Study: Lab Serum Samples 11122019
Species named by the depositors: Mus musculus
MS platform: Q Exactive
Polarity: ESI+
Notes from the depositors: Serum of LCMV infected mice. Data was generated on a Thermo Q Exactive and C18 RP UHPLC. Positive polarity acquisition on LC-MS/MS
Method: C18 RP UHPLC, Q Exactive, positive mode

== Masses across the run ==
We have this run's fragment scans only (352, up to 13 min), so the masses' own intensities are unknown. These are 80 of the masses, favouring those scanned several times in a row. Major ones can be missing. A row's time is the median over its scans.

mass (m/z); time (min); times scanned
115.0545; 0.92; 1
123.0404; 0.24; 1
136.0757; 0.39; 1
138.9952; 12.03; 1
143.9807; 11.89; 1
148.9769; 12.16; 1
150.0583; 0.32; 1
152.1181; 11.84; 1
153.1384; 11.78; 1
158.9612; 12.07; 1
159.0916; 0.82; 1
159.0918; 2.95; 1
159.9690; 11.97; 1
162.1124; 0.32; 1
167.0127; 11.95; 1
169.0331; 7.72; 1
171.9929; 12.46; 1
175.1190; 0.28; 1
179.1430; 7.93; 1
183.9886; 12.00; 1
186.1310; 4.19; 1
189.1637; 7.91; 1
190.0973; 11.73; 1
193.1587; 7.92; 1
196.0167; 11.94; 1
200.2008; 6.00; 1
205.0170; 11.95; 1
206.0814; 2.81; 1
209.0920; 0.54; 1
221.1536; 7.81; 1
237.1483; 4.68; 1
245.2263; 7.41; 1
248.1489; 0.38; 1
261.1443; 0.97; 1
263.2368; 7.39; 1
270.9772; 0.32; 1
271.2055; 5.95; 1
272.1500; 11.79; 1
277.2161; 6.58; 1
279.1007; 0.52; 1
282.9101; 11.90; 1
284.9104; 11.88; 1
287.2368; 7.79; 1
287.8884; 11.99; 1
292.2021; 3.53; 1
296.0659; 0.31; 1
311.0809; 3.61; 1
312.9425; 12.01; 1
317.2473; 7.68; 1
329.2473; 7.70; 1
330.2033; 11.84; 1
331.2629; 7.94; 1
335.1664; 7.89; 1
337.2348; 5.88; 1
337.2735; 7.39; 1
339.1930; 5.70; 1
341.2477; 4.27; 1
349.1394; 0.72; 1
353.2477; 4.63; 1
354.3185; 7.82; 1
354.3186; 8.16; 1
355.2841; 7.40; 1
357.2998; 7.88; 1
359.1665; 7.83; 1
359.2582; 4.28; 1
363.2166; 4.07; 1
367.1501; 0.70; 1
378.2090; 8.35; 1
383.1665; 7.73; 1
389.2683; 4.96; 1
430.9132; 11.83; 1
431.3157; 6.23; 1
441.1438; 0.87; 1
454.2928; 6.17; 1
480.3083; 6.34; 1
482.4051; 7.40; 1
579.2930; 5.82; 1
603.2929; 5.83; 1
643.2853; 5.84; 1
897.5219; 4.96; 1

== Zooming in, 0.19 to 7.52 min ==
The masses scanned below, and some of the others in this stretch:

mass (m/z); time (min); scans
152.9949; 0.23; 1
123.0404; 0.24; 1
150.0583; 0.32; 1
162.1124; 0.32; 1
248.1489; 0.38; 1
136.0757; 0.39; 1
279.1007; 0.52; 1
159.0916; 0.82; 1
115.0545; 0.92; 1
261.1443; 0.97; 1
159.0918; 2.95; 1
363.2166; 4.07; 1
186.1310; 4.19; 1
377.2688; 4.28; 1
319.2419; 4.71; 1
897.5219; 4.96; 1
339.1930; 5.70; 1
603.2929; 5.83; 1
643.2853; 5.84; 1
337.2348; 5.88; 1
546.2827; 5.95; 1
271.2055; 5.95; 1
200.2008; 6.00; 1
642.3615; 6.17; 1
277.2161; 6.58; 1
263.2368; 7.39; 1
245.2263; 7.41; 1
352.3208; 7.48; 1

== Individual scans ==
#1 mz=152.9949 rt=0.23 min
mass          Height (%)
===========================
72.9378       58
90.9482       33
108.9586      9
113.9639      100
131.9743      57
Reads as inorganic or metal-containing ion. Estimated probability 0.80.

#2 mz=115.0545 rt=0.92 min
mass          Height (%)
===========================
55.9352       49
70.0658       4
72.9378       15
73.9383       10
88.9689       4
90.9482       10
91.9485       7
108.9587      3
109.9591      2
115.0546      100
Reads as inorganic or metal-containing ion. Estimated probability 0.80.

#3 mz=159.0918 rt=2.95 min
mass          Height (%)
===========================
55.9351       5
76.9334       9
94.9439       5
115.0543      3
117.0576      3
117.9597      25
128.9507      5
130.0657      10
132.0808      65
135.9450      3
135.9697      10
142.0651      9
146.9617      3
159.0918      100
Best ion formula, uncertain: C10H11N2+. This spectrum alone may not be enough to confirm it. Estimated probability 0.84.
Chance of each structure for C10H10N2 [M+H]+: 0.11 1,2,3,4-tetrahydropyrrolo[2,3-b]indole, c1ccc2c3c([nH]c2c1)NCC3; 0.89 something else
Fragment ions: m/z 115.0543 C9H7+ (CH4N2 lost); m/z 130.0657 C9H8N+ (CH3N lost); m/z 132.0808 C9H10N+ (HCN lost); m/z 142.0651 C10H8N+ (NH3 lost); m/z 159.0918 precursor

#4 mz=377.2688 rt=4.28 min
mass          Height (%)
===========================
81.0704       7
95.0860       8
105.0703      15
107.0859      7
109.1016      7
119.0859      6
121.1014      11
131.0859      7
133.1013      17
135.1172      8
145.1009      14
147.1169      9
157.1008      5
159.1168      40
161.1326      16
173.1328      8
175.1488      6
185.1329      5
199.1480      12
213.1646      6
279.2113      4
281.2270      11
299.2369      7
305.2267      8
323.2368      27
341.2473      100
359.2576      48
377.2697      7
[M+H-H2O]+ of C23H38O5; best candidate, uncertain: Norcholic acid, CC(CC(=O)O)C1CCC2C3C(O)CC4CC(O)CCC4(C)C3CC(O)C12C. Estimated probability 0.57. Likely class: Steroids and steroid derivatives.
Chance of each structure: 0.57 Norcholic acid, CC(CC(=O)O)C1CCC2C3C(O)CC4CC(O)CCC4(C)C3CC(O)C12C as [M+H-H2O]+; 0.06 Noravicholic acid, CC(CC(=O)O)C1C(O)CC2C3C(O)CC4CC(O)CCC4(C)C3CCC21C as [M+H-H2O]+; 0.05 CC(CC(=O)O)C1CCC2C3C=CC4CC(O)CCC4(C)C3CC(O)C12C as [M+H]+; 0.03 Norhyocholic acid, CC(CC(=O)O)C1CCC2C3C(O)C(O)C4CC(O)CCC4(C)C3CCC12C as [M+H-H2O]+; 0.29 something else
Fragment ions: m/z 81.0704 C6H9+; m/z 95.0860 C7H11+; m/z 105.0703 C8H9+; m/z 107.0859 C8H11+; m/z 109.1016 C8H13+; m/z 119.0859 C9H11+; m/z 121.1014 C9H13+; m/z 131.0859 C10H11+; m/z 133.1013 C10H13+; m/z 135.1172 C10H15+; m/z 145.1009 C11H13+; m/z 147.1169 C11H15+; m/z 157.1008 C12H13+; m/z 159.1168 C12H15+; m/z 161.1326 C12H17+; m/z 173.1328 C13H17+; m/z 175.1488 C13H19+; m/z 185.1329 C14H17+ (C9H20O4 lost); m/z 199.1480 C15H19+ (C8H18O4 lost); m/z 213.1646 C16H21+ (C7H16O4 lost); m/z 279.2113 C21H27+; m/z 281.2270 C21H29+; m/z 299.2369 C21H31O+ (C2H6O3 lost); m/z 305.2267 C23H29+; m/z 323.2368 C23H31O+ (3 H2O lost); m/z 341.2473 C23H33O2+ (2 H2O lost); m/z 377.2697 precursor

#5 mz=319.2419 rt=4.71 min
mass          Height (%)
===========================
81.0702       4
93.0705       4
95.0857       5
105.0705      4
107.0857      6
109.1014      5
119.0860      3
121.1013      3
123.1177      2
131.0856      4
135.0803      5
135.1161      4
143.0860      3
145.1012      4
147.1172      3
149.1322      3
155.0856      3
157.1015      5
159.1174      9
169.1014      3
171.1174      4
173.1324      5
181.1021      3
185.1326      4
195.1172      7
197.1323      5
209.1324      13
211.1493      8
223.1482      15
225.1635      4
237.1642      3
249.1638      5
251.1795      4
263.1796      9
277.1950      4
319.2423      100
Best ion formula, uncertain: C24H31+. Estimated probability 0.77.
Fragment ions: m/z 81.0702 C6H9+; m/z 93.0705 C7H9+; m/z 95.0857 C7H11+; m/z 105.0705 C8H9+; m/z 107.0857 C8H11+; m/z 109.1014 C8H13+; m/z 119.0860 C9H11+; m/z 121.1013 C9H13+ (C15H18 lost); m/z 123.1177 C9H15+ (C15H16 lost); m/z 131.0856 C10H11+ (C14H20 lost); m/z 135.1161 C10H15+ (C14H16 lost); m/z 143.0860 C11H11+ (C13H20 lost); m/z 145.1012 C11H13+ (C13H18 lost); m/z 147.1172 C11H15+ (C13H16 lost); m/z 149.1322 C11H17+ (C13H14 lost); m/z 155.0856 C12H11+ (C12H20 lost); m/z 157.1015 C12H13+ (C12H18 lost); m/z 159.1174 C12H15+ (C12H16 lost); m/z 169.1014 C13H13+ (C11H18 lost); m/z 171.1174 C13H15+ (C11H16 lost); m/z 173.1324 C13H17+ (C11H14 lost); m/z 181.1021 C14H13+ (C10H18 lost); m/z 185.1326 C14H17+ (C10H14 lost); m/z 195.1172 C15H15+ (C9H16 lost); m/z 197.1323 C15H17+ (C9H14 lost); m/z 209.1324 C16H17+ (C8H14 lost); m/z 211.1493 C16H19+ (C8H12 lost); m/z 223.1482 C17H19+ (C7H12 lost); m/z 225.1635 C17H21+ (C7H10 lost); m/z 237.1642 C18H21+ (C6H10 lost); m/z 249.1638 C19H21+ (C5H10 lost); m/z 251.1795 C19H23+ (C5H8 lost); m/z 263.1796 C20H23+ (C4H8 lost); m/z 277.1950 C21H25+ (C3H6 lost); m/z 319.2423 precursor

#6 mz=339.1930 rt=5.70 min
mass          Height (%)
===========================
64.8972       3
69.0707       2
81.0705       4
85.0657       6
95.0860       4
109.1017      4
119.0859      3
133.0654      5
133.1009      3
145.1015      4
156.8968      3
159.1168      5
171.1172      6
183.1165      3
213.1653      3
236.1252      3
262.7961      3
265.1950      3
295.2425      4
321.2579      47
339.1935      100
Best ion formula, uncertain: C20H28NaO3+. A better scan would help confirm this.

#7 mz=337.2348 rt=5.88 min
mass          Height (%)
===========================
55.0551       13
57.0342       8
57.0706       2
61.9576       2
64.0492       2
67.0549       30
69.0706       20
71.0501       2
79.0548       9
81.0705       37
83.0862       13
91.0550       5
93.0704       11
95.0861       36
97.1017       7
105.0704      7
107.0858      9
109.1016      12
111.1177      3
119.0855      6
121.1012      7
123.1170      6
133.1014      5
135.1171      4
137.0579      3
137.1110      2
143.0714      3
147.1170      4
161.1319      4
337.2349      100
Best ion formula, uncertain: C18H34NaO4+. Estimated probability 0.53.
Fragment ions: m/z 55.0551 C4H7+; m/z 57.0342 C3H5O+; m/z 57.0706 C4H9+; m/z 67.0549 C5H7+; m/z 69.0706 C5H9+; m/z 71.0501 C4H7O+; m/z 79.0548 C6H7+; m/z 81.0705 C6H9+; m/z 83.0862 C6H11+; m/z 91.0550 C7H7+; m/z 93.0704 C7H9+; m/z 95.0861 C7H11+; m/z 97.1017 C7H13+; m/z 105.0704 C8H9+; m/z 107.0858 C8H11+; m/z 109.1016 C8H13+; m/z 111.1177 C8H15+; m/z 119.0855 C9H11+; m/z 121.1012 C9H13+; m/z 123.1170 C9H15+; m/z 133.1014 C10H13+; m/z 135.1171 C10H15+; m/z 137.0579 C6H10NaO2+; m/z 143.0714 C7H11O3+ (C11H23NaO lost); m/z 147.1170 C11H15+; m/z 161.1319 C12H17+; m/z 337.2349 precursor

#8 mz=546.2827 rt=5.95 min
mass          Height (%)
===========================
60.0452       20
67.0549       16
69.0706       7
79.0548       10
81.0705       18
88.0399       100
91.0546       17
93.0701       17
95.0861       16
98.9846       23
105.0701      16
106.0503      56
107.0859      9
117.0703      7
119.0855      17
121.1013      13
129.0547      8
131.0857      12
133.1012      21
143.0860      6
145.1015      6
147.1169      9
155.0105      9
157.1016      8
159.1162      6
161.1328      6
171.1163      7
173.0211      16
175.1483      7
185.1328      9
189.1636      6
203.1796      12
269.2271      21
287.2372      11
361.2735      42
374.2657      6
A weak lead: LPS 20:4, C26H44NO9P, [M+H]+. Estimated probability 0.59.
Fragment ions: m/z 60.0452 C2H6NO+; m/z 67.0549 C5H7+; m/z 69.0706 C5H9+; m/z 79.0548 C6H7+; m/z 81.0705 C6H9+; m/z 88.0399 C3H6NO2+; m/z 91.0546 C7H7+; m/z 93.0701 C7H9+; m/z 95.0861 C7H11+; m/z 98.9846 H4O4P+; m/z 105.0701 C8H9+; m/z 106.0503 C3H8NO3+; m/z 107.0859 C8H11+; m/z 117.0703 C9H9+; m/z 119.0855 C9H11+; m/z 121.1013 C9H13+; m/z 129.0547 C6H9O3+; m/z 131.0857 C10H11+; m/z 133.1012 C10H13+; m/z 143.0860 C11H11+; m/z 145.1015 C11H13+; m/z 147.1169 C11H15+; m/z 155.0105 C3H8O5P+; m/z 157.1016 C12H13+; m/z 159.1162 C12H15+; m/z 161.1328 C12H17+; m/z 171.1163 C13H15+; m/z 173.0211 C3H10O6P+; m/z 175.1483 C13H19+; m/z 185.1328 C14H17+; m/z 189.1636 C14H21+; m/z 203.1796 C15H23+; m/z 269.2271 C20H29+; m/z 287.2372 C20H31O+; m/z 361.2735 C23H37O3+ (C3H8NO6P lost)

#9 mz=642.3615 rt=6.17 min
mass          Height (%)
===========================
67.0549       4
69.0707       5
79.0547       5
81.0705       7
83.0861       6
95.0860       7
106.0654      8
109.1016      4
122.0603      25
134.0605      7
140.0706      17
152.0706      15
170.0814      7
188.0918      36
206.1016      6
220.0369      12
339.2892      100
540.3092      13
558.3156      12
Low-mass fragments fit 170.0814 C8H12NO3+, 152.0706 C8H10NO2+, 140.0706 C7H10NO2+, 122.0603 C7H8NO+, 106.0654 C7H8N+, 95.0860 C7H11+, 83.0861 C6H11+, 81.0705 C6H9+, 79.0547 C6H7+.

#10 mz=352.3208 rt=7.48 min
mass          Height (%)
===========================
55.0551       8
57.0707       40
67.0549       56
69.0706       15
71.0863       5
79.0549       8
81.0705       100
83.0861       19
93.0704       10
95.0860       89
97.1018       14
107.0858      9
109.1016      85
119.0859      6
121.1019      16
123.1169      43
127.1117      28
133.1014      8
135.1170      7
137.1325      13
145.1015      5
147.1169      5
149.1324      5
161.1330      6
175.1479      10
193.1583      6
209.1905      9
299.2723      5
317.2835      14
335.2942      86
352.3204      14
A weak lead: FA 22:3, C22H38O2, [M+NH4]+. Estimated probability 0.51.
Fragment ions: m/z 55.0551 C4H7+; m/z 57.0707 C4H9+; m/z 67.0549 C5H7+; m/z 69.0706 C5H9+; m/z 71.0863 C5H11+; m/z 79.0549 C6H7+; m/z 81.0705 C6H9+; m/z 83.0861 C6H11+; m/z 93.0704 C7H9+; m/z 95.0860 C7H11+; m/z 97.1018 C7H13+; m/z 107.0858 C8H11+; m/z 109.1016 C8H13+; m/z 119.0859 C9H11+; m/z 121.1019 C9H13+; m/z 123.1169 C9H15+; m/z 127.1117 C8H15O+; m/z 133.1014 C10H13+; m/z 135.1170 C10H15+; m/z 137.1325 C10H17+; m/z 145.1015 C11H13+; m/z 147.1169 C11H15+; m/z 149.1324 C11H17+; m/z 161.1330 C12H17+; m/z 175.1479 C13H19+; m/z 193.1583 C13H21O+ (C9H21NO lost); m/z 209.1905 C14H25O+ (C8H17NO lost); m/z 335.2942 C22H39O2+ (NH3 lost); m/z 352.3204 precursor

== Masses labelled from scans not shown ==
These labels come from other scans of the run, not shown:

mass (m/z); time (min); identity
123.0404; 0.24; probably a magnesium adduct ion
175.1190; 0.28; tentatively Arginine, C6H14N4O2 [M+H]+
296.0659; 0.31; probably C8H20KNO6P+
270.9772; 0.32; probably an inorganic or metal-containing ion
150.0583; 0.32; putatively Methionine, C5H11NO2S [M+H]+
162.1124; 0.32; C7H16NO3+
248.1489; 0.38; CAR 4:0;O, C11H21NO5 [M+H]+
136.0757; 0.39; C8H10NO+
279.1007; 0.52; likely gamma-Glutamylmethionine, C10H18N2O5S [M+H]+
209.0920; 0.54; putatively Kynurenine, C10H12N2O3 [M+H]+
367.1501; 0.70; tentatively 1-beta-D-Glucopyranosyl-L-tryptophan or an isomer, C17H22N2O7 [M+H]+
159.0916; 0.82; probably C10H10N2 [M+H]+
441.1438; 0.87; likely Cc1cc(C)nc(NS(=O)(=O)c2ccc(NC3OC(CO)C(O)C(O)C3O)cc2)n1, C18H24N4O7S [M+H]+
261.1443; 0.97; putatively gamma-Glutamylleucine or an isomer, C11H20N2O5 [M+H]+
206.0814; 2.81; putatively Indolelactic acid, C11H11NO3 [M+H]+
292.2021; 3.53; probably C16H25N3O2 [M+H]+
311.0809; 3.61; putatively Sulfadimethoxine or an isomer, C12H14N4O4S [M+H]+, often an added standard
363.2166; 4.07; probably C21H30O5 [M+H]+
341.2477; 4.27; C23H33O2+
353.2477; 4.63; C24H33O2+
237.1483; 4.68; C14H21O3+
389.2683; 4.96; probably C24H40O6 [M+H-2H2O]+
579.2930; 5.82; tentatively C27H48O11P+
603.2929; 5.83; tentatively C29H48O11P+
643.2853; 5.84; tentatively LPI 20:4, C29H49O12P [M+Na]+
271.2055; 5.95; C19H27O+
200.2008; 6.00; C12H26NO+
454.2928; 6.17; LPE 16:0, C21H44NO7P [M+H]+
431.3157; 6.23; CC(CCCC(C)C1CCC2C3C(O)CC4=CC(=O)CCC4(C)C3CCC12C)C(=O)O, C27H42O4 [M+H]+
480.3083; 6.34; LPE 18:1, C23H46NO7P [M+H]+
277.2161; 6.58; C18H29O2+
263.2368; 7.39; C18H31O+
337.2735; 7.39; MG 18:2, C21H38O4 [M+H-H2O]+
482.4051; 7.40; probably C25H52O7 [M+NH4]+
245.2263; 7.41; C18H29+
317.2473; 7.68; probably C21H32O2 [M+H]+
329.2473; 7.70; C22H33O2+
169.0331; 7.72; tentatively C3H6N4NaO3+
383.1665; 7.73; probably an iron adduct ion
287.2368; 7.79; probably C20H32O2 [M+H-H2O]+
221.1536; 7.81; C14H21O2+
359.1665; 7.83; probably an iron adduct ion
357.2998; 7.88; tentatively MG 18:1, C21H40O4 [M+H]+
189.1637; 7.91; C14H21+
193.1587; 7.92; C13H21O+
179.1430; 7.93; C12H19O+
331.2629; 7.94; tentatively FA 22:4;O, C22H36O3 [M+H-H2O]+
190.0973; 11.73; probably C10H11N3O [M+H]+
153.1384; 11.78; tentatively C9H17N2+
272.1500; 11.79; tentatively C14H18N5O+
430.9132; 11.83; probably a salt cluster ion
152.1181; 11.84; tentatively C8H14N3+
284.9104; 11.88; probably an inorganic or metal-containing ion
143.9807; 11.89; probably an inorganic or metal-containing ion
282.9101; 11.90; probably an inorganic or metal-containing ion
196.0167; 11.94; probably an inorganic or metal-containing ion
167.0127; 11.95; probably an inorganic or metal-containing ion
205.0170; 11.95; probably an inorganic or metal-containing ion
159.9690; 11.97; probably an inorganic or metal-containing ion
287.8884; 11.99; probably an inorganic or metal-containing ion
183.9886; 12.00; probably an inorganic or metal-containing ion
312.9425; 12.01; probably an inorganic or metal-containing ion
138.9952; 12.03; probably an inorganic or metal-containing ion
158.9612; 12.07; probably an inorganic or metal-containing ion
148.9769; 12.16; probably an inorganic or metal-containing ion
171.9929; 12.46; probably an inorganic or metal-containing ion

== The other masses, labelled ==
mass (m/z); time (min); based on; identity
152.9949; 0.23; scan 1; probably an inorganic or metal-containing ion
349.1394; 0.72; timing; probably [M+H-H2O]+ of the molecule that gives 367.1501 (tentatively 1-beta-D-Glucopyranosyl-L-tryptophan or an isomer)
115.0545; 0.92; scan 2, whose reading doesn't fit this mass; not assigned
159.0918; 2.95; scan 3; tentatively C10H11N2+
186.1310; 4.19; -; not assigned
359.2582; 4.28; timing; probably [M+H-2H2O]+ of the molecule that gives 377.2688 (tentatively Norcholic acid)
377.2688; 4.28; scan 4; tentatively Norcholic acid, C23H38O5 [M+H-H2O]+
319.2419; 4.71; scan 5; tentatively C24H31+
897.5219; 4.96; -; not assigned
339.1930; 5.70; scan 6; tentatively C20H28NaO3+
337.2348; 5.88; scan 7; tentatively C18H34NaO4+
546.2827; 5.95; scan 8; tentatively LPS 20:4, C26H44NO9P [M+H]+
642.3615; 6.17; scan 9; not assigned
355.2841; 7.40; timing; probably [M+H]+ of the molecule that gives 337.2735 (MG 18:2)
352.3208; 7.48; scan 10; tentatively FA 22:3, C22H38O2 [M+NH4]+
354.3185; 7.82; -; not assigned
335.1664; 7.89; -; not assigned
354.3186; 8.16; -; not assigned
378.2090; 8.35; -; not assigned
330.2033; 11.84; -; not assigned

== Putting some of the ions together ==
- At 0.70 min, 2 masses probably come from one molecule, tentatively 1-beta-D-Glucopyranosyl-L-tryptophan or an isomer (C17H22N2O7): 367.1501 [M+H]+ and 349.1394 [M+H-H2O]+.
- At 4.28 min, 2 masses probably come from one molecule, tentatively Norcholic acid (C23H38O5): 377.2688 [M+H-H2O]+ and 359.2582 [M+H-2H2O]+.
- At 7.39 min, 2 masses probably come from one molecule, MG 18:2 (C21H38O4): 337.2735 [M+H-H2O]+ and 355.2841 [M+H]+.